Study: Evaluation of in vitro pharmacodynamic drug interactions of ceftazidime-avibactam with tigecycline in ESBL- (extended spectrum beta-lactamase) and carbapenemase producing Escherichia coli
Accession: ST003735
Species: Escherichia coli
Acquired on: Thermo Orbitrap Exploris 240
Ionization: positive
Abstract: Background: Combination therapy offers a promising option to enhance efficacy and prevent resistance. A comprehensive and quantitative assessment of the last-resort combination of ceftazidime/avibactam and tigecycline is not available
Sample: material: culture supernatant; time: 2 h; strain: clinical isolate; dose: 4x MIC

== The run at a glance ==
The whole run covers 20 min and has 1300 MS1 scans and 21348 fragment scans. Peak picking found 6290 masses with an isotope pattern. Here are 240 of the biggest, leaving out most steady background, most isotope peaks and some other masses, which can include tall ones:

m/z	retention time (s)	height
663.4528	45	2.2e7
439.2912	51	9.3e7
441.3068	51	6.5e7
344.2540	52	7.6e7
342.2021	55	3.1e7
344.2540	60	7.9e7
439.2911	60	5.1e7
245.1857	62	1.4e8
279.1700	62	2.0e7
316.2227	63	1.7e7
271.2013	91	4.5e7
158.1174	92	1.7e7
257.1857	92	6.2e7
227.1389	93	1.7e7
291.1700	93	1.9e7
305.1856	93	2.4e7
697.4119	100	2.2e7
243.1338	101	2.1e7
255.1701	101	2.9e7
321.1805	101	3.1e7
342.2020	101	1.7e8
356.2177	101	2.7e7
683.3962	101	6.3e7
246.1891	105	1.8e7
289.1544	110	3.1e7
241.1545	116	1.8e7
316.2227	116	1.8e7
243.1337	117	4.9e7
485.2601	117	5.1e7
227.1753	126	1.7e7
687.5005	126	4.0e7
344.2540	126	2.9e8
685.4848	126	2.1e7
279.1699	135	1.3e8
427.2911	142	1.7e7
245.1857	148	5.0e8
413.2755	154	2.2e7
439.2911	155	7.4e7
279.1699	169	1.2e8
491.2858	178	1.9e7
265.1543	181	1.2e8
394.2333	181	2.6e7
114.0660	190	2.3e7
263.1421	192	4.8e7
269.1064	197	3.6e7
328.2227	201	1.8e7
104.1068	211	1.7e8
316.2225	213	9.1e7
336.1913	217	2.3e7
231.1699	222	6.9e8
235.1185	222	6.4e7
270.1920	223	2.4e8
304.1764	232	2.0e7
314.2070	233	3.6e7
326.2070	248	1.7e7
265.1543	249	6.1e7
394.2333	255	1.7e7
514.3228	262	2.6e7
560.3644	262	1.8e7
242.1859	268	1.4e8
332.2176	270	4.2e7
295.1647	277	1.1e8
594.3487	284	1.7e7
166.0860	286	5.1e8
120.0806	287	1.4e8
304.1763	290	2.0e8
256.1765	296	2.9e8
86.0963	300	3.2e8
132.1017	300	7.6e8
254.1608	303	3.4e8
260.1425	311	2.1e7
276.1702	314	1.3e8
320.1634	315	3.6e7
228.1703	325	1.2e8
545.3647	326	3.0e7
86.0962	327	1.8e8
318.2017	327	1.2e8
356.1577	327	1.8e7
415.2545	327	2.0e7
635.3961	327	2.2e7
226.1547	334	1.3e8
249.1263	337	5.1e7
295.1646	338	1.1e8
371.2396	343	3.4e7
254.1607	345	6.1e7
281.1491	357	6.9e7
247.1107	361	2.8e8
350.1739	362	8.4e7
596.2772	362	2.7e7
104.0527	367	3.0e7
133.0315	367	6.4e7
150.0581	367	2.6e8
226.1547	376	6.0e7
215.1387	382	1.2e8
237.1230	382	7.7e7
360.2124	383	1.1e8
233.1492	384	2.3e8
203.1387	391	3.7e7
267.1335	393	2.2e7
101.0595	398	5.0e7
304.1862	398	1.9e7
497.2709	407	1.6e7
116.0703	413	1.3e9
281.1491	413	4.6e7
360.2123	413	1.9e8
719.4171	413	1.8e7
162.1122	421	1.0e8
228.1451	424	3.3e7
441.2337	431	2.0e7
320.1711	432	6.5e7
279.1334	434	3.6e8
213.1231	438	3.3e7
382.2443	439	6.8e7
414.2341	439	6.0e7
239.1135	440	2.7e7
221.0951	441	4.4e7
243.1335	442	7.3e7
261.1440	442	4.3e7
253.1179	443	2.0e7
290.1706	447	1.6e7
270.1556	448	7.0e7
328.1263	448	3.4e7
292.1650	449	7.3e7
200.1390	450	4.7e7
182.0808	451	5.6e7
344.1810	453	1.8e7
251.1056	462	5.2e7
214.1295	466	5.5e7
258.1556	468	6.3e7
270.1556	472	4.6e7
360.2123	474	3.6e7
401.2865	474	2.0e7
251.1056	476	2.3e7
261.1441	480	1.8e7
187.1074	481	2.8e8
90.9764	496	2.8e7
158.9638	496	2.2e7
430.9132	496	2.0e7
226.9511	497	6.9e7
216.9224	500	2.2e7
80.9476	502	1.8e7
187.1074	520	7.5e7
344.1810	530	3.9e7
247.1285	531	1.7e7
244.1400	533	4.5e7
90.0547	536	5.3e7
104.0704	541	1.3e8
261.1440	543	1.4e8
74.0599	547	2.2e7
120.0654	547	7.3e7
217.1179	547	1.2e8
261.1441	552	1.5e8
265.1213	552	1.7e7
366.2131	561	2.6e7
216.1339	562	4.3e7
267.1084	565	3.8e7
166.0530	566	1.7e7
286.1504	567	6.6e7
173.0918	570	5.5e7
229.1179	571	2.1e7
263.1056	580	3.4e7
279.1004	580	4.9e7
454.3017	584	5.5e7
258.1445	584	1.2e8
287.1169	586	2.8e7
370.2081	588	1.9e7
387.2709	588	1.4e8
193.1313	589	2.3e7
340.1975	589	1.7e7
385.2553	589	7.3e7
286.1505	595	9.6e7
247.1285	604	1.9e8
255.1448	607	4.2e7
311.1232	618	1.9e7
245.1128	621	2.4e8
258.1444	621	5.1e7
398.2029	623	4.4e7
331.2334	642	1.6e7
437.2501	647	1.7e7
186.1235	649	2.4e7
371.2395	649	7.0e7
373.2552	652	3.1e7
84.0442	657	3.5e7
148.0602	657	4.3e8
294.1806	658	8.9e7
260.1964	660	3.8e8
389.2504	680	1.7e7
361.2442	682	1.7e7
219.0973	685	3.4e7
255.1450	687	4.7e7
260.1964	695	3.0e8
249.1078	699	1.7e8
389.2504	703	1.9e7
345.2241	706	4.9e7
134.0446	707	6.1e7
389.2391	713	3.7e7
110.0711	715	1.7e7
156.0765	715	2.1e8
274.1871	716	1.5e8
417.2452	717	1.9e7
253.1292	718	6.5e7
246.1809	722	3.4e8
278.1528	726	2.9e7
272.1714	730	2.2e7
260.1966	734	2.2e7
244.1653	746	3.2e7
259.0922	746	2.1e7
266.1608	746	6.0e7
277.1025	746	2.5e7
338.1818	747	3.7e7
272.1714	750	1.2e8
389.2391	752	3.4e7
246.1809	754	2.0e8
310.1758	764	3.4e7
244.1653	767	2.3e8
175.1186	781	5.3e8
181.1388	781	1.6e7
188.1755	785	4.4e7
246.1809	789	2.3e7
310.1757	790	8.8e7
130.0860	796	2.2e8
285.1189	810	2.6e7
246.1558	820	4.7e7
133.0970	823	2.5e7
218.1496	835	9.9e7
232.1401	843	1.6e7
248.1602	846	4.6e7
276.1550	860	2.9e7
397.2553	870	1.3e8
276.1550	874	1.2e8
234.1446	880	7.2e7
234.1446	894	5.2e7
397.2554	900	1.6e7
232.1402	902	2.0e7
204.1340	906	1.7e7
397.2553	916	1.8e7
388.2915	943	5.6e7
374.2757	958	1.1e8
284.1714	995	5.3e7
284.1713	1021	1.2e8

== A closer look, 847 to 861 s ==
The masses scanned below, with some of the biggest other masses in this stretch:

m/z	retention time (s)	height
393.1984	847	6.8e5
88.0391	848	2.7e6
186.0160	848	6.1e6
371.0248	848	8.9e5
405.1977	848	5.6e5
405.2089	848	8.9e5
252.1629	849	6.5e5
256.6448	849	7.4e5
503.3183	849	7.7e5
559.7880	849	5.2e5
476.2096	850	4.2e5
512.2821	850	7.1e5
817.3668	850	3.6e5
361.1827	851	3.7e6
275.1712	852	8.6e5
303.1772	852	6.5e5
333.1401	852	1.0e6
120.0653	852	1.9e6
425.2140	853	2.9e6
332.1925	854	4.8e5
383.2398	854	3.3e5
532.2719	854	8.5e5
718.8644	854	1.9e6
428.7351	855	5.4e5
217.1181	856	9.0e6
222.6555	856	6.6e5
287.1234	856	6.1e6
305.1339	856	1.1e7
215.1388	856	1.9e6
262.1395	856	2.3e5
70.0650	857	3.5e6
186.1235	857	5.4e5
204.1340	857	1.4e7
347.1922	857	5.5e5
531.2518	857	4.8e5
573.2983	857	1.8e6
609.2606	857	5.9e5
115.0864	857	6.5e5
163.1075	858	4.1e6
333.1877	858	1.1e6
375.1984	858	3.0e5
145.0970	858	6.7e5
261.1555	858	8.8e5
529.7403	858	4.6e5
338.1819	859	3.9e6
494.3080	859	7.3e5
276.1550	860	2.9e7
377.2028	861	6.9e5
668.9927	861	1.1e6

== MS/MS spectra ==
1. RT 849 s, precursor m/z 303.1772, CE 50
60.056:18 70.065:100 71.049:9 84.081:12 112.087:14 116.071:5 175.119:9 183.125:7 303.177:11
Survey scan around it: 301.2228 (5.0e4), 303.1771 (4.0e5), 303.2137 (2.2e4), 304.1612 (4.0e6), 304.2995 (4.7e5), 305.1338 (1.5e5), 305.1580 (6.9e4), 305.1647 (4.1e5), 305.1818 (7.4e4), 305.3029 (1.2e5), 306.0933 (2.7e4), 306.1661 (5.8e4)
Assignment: Composition C11H23N6O4+; not identified further.
Peak formulas, by exact mass:
70.065 C4H8N+
71.049 C4H7O+
84.081 C5H10N+
112.087 C5H10N3+
116.071 C5H10NO2+
175.119 C6H15N4O2+
183.125 C8H15N4O+
303.177 C11H23N6O4+ precursor

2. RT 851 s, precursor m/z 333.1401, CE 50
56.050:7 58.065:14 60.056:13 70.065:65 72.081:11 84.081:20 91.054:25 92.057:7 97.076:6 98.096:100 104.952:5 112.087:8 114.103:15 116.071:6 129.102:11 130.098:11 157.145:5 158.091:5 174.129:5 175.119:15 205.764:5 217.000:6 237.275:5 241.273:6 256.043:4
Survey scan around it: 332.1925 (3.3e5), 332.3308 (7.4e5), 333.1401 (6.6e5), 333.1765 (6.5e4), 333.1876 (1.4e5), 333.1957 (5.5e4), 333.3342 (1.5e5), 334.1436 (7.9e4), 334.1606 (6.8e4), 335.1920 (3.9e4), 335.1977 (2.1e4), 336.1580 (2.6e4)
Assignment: Best formula C12H20N4O7 as [M+H]+; not identified further.
Peak formulas, by exact mass:
56.050 C3H6N+
58.065 C3H8N+
70.065 C4H8N+
72.081 C4H10N+
84.081 C5H10N+
91.054 C7H7+
97.076 C5H9N2+
98.096 C6H12N+
112.087 C5H10N3+
114.103 C5H12N3+
116.071 C5H10NO2+
129.102 C6H13N2O+
130.098 C5H12N3O+
157.145 C7H17N4+
158.091 C6H12N3O2+
175.119 C6H15N4O2+

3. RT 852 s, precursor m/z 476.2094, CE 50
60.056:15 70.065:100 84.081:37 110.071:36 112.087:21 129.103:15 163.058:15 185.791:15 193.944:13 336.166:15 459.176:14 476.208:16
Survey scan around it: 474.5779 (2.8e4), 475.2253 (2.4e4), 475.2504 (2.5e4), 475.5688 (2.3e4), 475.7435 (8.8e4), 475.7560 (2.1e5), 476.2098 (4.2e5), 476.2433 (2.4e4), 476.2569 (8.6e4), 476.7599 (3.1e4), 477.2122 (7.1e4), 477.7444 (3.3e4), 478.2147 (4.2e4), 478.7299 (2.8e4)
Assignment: Fragments with one fitting formula: 112.087 C5H10N3+, 110.071 C5H8N3+, 84.081 C5H10N+, 70.065 C4H8N+. Tentative formulas, best first: C17H30N7O9+, score 0.22. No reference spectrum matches.

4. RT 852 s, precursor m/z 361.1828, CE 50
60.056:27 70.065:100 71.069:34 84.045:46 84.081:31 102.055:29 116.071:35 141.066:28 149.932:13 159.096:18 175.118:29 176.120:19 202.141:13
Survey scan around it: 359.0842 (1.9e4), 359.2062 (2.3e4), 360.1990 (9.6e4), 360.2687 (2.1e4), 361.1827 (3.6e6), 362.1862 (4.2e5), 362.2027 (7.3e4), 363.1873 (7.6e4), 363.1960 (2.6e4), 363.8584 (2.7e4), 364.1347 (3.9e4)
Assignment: Ion C13H25N6O6+, likely [M+H]+ of C13H24N6O6; structure open. Class: Polypeptides.
Peak formulas, by exact mass:
70.065 C4H8N+
84.045 C4H6NO+
84.081 C5H10N+
102.055 C4H8NO2+
116.071 C5H10NO2+
141.066 C6H9N2O2+
175.118 C6H15N4O2+
Ranked candidates for C13H24N6O6 [M+H]+:
GER, NCC(=O)NC(CCC(=O)O)C(=O)NC(CCCN=C(N)N)C(=O)O, p=0.19
glutamylglycylarginine, NC(N)=NCCCC(NC(=O)CNC(=O)C(N)CCC(=O)O)C(=O)O, p=0.06
not listed, p=0.75

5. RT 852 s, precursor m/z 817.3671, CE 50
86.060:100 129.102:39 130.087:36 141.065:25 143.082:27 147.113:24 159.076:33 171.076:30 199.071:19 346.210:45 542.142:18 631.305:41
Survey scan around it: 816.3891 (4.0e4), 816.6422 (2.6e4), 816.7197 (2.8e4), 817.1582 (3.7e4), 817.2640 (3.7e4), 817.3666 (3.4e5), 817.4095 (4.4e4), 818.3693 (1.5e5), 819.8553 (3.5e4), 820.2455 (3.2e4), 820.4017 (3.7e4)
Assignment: Tentative composition C32H53N10O15+.
Peak formulas, by exact mass:
86.060 C4H8NO+
129.102 C6H13N2O+
130.087 C6H12NO2+
141.065 C6H9N2O2+
143.082 C6H11N2O2+
147.113 C6H15N2O2+
159.076 C6H11N2O3+
171.076 C7H11N2O3+
199.071 C8H11N2O4+
346.210 C15H24N9O+
542.142 C14H24N9O14+

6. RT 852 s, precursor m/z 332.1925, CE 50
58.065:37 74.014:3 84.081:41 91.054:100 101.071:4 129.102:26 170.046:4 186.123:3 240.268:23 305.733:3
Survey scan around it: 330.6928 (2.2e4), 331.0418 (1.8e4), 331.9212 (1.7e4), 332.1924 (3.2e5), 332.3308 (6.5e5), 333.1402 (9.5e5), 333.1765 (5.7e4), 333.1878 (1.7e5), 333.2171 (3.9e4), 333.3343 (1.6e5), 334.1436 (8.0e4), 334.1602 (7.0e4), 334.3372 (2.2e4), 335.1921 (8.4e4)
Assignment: Tentative formulas, best first: C13H26N5O5+, score 0.70. If right, neutral C13H25N5O5, [M+H]+. Assuming C13H26N5O5+: fragment formulas: 129.102 C6H13N2O+, 101.071 C4H9N2O+, 91.054 C7H7+, 84.081 C5H10N+, 58.065 C3H8N+. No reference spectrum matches. The spectrum may be mixed.

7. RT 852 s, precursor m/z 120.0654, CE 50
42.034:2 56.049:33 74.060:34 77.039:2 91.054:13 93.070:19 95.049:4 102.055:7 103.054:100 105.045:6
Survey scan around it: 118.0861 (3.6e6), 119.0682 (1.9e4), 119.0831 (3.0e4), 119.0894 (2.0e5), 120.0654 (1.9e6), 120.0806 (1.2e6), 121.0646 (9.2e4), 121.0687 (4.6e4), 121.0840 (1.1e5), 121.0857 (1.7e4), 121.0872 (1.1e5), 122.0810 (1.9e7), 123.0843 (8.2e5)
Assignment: Composition C4H10NO3+; not identified further.

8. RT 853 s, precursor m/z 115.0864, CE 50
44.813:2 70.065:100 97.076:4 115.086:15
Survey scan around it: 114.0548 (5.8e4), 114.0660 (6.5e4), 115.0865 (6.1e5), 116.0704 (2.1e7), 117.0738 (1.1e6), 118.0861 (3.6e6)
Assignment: Composition C5H11N2O+; not identified further.
Peak formulas, by exact mass:
70.065 C4H8N+ (loss of CH3NO)
97.076 C5H9N2+ (loss of H2O)
115.086 C5H11N2O+ precursor
Ranked candidates:
3-aminopiperidin-2-one, NC1CCCNC1=O as [M+H]+, p=0.27
Ornithine, NCCCC(N)C(=O)O as [M+H-H2O]+, p=0.27
prolinamide, NC(=O)C1CCCN1 as [M+H]+, p=0.07
not listed, p=0.39

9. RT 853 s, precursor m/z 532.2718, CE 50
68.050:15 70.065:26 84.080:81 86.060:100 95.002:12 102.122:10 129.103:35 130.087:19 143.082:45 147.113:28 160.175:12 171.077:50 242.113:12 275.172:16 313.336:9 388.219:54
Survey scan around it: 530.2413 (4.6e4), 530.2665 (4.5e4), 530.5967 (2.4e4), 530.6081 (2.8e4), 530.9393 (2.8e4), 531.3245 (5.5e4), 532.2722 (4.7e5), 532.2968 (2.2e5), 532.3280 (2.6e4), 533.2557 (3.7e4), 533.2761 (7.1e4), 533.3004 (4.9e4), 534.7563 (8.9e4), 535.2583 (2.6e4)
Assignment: Ion C21H38N7O9+, likely [M+H]+ of C21H37N7O9; structure open. Class: Carboxylic acids and derivatives.
Peak formulas, by exact mass:
68.050 C4H6N+
70.065 C4H8N+
84.080 C5H10N+
86.060 C4H8NO+
129.103 C6H13N2O+
130.087 C6H12NO2+
143.082 C6H11N2O2+
147.113 C6H15N2O2+
171.077 C7H11N2O3+
242.113 C10H16N3O4+
388.219 C16H30N5O6+

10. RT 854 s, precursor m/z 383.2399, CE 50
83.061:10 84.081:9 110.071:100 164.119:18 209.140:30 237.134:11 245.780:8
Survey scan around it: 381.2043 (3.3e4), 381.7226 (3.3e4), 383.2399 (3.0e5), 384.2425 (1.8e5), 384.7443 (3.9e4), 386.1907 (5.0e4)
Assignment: Fragments with one fitting formula: 164.119 C9H14N3+, 110.071 C5H8N3+, 84.081 C5H10N+, 83.061 C4H7N2+. No formula scored well. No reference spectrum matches. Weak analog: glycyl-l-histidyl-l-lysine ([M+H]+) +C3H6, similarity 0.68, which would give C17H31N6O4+.

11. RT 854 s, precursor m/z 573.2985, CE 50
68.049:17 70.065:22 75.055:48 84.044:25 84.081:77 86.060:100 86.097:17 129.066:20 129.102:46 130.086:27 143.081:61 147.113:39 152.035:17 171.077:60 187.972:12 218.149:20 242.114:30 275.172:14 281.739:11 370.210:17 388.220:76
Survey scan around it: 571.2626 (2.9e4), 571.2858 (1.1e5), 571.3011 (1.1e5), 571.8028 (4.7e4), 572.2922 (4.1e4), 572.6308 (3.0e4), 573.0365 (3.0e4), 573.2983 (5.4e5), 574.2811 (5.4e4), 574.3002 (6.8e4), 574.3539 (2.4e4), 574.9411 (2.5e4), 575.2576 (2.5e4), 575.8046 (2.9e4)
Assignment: Ion C23H41N8O9+, likely [M+H]+ of C23H40N8O9; structure open.
Peak formulas, by exact mass:
68.049 C4H6N+
70.065 C4H8N+
75.055 C2H7N2O+
84.044 C4H6NO+
84.081 C5H10N+
86.060 C4H8NO+
86.097 C5H12N+
129.066 C5H9N2O2+
129.102 C6H13N2O+
130.086 C6H12NO2+
143.081 C6H11N2O2+
147.113 C6H15N2O2+
152.035 C7H6NO3+
171.077 C7H11N2O3+
218.149 C9H20N3O3+
242.114 C10H16N3O4+
370.210 C18H30N2O6+•
388.220 C18H32N2O7+•
Ranked candidates for C23H40N8O9 [M+H]+:
CC(NC(=O)CNC(=O)C1CC(O)CN1C(=O)C(CCC(N)=O)NC(=O)CN)C(=O)NC(CCCCN)C(=O)O (in silico), p=0.19
not listed, p=0.81

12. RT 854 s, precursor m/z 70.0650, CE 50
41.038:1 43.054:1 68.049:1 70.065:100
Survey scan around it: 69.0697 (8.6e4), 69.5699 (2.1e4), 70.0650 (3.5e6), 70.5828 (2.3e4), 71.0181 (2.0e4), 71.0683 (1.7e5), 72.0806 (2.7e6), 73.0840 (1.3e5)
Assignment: Composition C4H8N+; not identified further.
Peak formulas, by exact mass:
41.038 C3H5+ (loss of CH3N)
43.054 C3H7+ (loss of HCN)
70.065 C4H8N+ precursor

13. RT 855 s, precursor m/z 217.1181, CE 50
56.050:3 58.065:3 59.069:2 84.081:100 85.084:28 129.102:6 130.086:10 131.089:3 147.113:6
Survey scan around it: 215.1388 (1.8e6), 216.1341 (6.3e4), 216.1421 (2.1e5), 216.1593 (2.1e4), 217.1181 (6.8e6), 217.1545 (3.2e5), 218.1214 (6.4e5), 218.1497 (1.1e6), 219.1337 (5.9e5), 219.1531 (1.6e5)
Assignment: Ion C9H17N2O4+, likely [M+H]+ of C9H16N2O4; structure open.
Peak formulas, by exact mass:
84.081 C5H10N+
129.102 C6H13N2O+ (loss of C3H4O3)
130.086 C6H12NO2+ (loss of C3H5NO2)
147.113 C6H15N2O2+ (loss of C3H2O2)

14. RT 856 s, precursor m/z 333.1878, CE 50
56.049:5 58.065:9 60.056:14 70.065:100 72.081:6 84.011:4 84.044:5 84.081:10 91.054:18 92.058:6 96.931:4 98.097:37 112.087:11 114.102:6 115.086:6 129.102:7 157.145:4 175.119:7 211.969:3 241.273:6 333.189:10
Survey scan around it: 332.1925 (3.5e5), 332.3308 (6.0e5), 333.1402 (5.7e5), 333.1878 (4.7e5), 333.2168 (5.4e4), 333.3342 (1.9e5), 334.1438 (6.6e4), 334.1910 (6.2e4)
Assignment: Ion C12H25N6O5+, likely [M+H]+ of C12H24N6O5; structure open.
Peak formulas, by exact mass:
56.049 C3H6N+
58.065 C3H8N+
70.065 C4H8N+
72.081 C4H10N+
84.044 C4H6NO+
84.081 C5H10N+
91.054 C7H7+
98.097 C6H12N+
112.087 C5H10N3+
114.102 C5H12N3+
115.086 C5H11N2O+
129.102 C6H13N2O+
175.119 C6H15N4O2+
333.189 C12H25N6O5+ precursor
Ranked candidates for C12H24N6O5 [M+H]+:
Arg-Thr-Gly, CC(O)C(NC(=O)C(N)CCCN=C(N)N)C(=O)NCC(=O)O, p=0.33
not listed, p=0.67

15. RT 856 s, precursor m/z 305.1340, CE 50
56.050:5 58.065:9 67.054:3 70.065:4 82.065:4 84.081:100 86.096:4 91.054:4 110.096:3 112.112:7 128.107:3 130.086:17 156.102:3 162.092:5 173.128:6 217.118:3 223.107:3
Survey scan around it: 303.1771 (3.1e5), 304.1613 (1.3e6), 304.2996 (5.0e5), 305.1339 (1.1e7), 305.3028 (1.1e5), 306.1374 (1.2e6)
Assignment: Ion C12H21N2O7+, likely [M+H]+ of C12H20N2O7; structure open.
Peak formulas, by exact mass:
56.050 C3H6N+
58.065 C3H8N+
84.081 C5H10N+
112.112 C7H14N+
130.086 C6H12NO2+
162.092 C10H12NO+
173.128 C8H17N2O2+
Ranked candidates for C12H20N2O7 [M+H]+:
CC(=O)NC(CCCCNC(CC(=O)O)C(=O)O)C(=O)O, p=0.24
not listed, p=0.76

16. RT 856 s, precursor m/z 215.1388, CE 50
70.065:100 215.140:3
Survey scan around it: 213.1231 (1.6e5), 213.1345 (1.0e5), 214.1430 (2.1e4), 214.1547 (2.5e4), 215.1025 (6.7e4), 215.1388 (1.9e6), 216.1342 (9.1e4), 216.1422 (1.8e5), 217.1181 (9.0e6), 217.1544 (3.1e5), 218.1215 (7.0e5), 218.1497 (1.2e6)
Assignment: [M+H]+ of C10H18N2O3; probably H-Pro-Val-OH, CC(C)C(NC(=O)C1CCCN1)C(=O)O or a near isomer.
Peak formulas, by exact mass:
70.065 C4H8N+
215.140 C10H19N2O3+ precursor

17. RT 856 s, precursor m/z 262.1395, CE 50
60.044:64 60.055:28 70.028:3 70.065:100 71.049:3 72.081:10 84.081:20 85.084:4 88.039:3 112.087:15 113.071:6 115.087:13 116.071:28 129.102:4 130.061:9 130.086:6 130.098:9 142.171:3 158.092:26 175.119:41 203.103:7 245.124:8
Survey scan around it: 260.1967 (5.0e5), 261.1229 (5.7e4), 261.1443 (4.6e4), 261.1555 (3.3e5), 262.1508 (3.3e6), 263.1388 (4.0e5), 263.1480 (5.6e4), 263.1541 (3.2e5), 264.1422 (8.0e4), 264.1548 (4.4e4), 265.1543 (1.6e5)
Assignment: Ion C10H20N3O5+, likely [M+H]+ of C10H19N3O5; structure open. The spectrum may be mixed.
Peak formulas, by exact mass:
60.044 C2H6NO+
70.065 C4H8N+
72.081 C4H10N+
84.081 C5H10N+
112.087 C5H10N3+
113.071 C5H9N2O+
115.087 C5H11N2O+
116.071 C5H10NO2+
129.102 C6H13N2O+
130.061 C4H8N3O2+
130.086 C6H12NO2+
130.098 C5H12N3O+
158.092 C6H12N3O2+
203.103 C8H15N2O4+ (loss of C2H5NO)

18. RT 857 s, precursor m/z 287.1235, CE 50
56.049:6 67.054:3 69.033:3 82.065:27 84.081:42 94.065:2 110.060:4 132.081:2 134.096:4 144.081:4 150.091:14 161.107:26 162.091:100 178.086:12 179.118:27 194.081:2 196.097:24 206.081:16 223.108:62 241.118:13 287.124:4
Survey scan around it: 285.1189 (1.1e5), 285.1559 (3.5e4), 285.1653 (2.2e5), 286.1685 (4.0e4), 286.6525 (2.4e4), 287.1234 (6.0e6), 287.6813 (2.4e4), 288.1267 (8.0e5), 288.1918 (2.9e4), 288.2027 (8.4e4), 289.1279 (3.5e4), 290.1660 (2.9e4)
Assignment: Composition C12H19N2O6+; not identified further.
Peak formulas, by exact mass:
56.049 C3H6N+
82.065 C5H8N+
84.081 C5H10N+
134.096 C9H12N+
144.081 C10H10N+
150.091 C9H12NO+
161.107 C10H13N2+
162.091 C10H12NO+
178.086 C10H12NO2+
179.118 C10H15N2O+
196.097 C10H14NO3+ (loss of C2H5NO3)
206.081 C11H12NO3+
223.108 C11H15N2O3+ (loss of CH2O2 + H2O)
241.118 C11H17N2O4+ (loss of CH2O2)
287.124 C12H19N2O6+ precursor
Ranked candidates for C12H18N2O6 [M+H]+:
NC(CCCCn1c(CO)cc(O)c1C(=O)O)C(=O)O (in silico), p=0.11
not listed, p=0.89

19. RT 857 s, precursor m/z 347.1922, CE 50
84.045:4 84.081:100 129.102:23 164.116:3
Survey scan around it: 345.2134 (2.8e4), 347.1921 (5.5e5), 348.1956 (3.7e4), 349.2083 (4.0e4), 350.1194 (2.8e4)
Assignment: Ion C14H27N4O6+, likely [M+H]+ of C14H26N4O6; structure open.
Peak formulas, by exact mass:
84.045 C4H6NO+
84.081 C5H10N+
129.102 C6H13N2O+
Ranked candidates for C14H26N4O6 [M+H]+:
Lys-Glu-Ala, CC(NC(=O)C(CCC(=O)O)NC(=O)C(N)CCCCN)C(=O)O, p=0.27
Glu-Lys-Ala, CC(NC(=O)C(CCCCN)NC(=O)C(N)CCC(=O)O)C(=O)O, p=0.06
not listed, p=0.67

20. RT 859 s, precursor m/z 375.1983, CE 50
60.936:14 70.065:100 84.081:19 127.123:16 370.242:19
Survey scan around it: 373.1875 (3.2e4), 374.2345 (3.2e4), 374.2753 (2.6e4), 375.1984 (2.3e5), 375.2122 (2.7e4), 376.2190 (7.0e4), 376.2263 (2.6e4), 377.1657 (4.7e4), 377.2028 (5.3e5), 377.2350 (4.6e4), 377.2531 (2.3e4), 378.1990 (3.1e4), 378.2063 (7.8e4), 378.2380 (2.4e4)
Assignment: Fragments with one fitting formula: 84.081 C5H10N+, 70.065 C4H8N+. No formula scored well. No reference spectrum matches.

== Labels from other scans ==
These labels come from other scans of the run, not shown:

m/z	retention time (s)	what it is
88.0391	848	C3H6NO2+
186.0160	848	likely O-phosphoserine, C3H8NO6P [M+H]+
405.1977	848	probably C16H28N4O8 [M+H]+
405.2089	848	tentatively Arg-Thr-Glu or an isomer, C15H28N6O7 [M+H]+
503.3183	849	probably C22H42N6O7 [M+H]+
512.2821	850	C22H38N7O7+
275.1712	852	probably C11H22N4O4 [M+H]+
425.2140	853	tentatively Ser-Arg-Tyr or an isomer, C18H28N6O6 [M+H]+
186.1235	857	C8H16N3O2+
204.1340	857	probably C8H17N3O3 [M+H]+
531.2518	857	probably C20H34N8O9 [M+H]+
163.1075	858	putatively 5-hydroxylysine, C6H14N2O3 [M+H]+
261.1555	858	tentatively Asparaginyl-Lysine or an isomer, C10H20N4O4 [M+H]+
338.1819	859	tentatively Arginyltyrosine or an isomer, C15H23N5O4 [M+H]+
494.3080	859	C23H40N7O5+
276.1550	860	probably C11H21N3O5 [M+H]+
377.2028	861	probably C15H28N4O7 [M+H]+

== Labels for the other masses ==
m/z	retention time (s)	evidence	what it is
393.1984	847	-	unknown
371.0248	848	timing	probably [2M+H]+ of the molecule that gives 186.0160 (likely O-phosphoserine)
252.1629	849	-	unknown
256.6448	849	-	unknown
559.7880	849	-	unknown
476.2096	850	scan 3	unknown
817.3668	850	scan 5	tentatively C32H53N10O15+
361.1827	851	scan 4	probably C13H24N6O6 [M+H]+
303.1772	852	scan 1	C11H23N6O4+
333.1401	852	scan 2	probably C12H20N4O7 [M+H]+
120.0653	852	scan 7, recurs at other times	probably C4H10NO3+ (perhaps background, or a peak's tail)
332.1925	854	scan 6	unknown
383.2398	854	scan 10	unknown
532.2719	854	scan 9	probably C21H37N7O9 [M+H]+
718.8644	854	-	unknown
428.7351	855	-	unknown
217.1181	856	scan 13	probably C9H16N2O4 [M+H]+
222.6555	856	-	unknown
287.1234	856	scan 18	C12H19N2O6+
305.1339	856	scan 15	probably C12H20N2O7 [M+H]+
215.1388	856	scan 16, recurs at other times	likely H-Pro-Val-OH or an isomer, C10H18N2O3 [M+H]+ (perhaps background, or a peak's tail)
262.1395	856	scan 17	probably C10H19N3O5 [M+H]+ (the spectrum may be mixed)
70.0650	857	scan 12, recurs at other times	C4H8N+ (perhaps background, or a peak's tail)
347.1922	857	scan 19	probably C14H26N4O6 [M+H]+
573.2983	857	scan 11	probably C23H40N8O9 [M+H]+
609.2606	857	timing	probably [2M+H]+ of the molecule that gives 305.1339 (C12H20N2O7)
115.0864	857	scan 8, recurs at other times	C5H11N2O+ (perhaps background, or a peak's tail)
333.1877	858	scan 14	probably C12H24N6O5 [M+H]+
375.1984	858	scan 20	unknown
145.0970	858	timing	probably [M+H-H2O]+ of the molecule that gives 163.1075 (putatively 5-hydroxylysine)
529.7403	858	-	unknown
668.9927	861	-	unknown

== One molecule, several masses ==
- At 848 s, 2 masses probably come from one molecule, likely O-phosphoserine (C3H8NO6P): 186.0160 [M+H]+ and 371.0248 [2M+H]+.
- At 856 s, 2 masses probably come from one molecule, C12H20N2O7: 305.1339 [M+H]+ and 609.2606 [2M+H]+.
- At 858 s, 2 masses probably come from one molecule, putatively 5-hydroxylysine (C6H14N2O3): 163.1075 [M+H]+ and 145.0970 [M+H-H2O]+.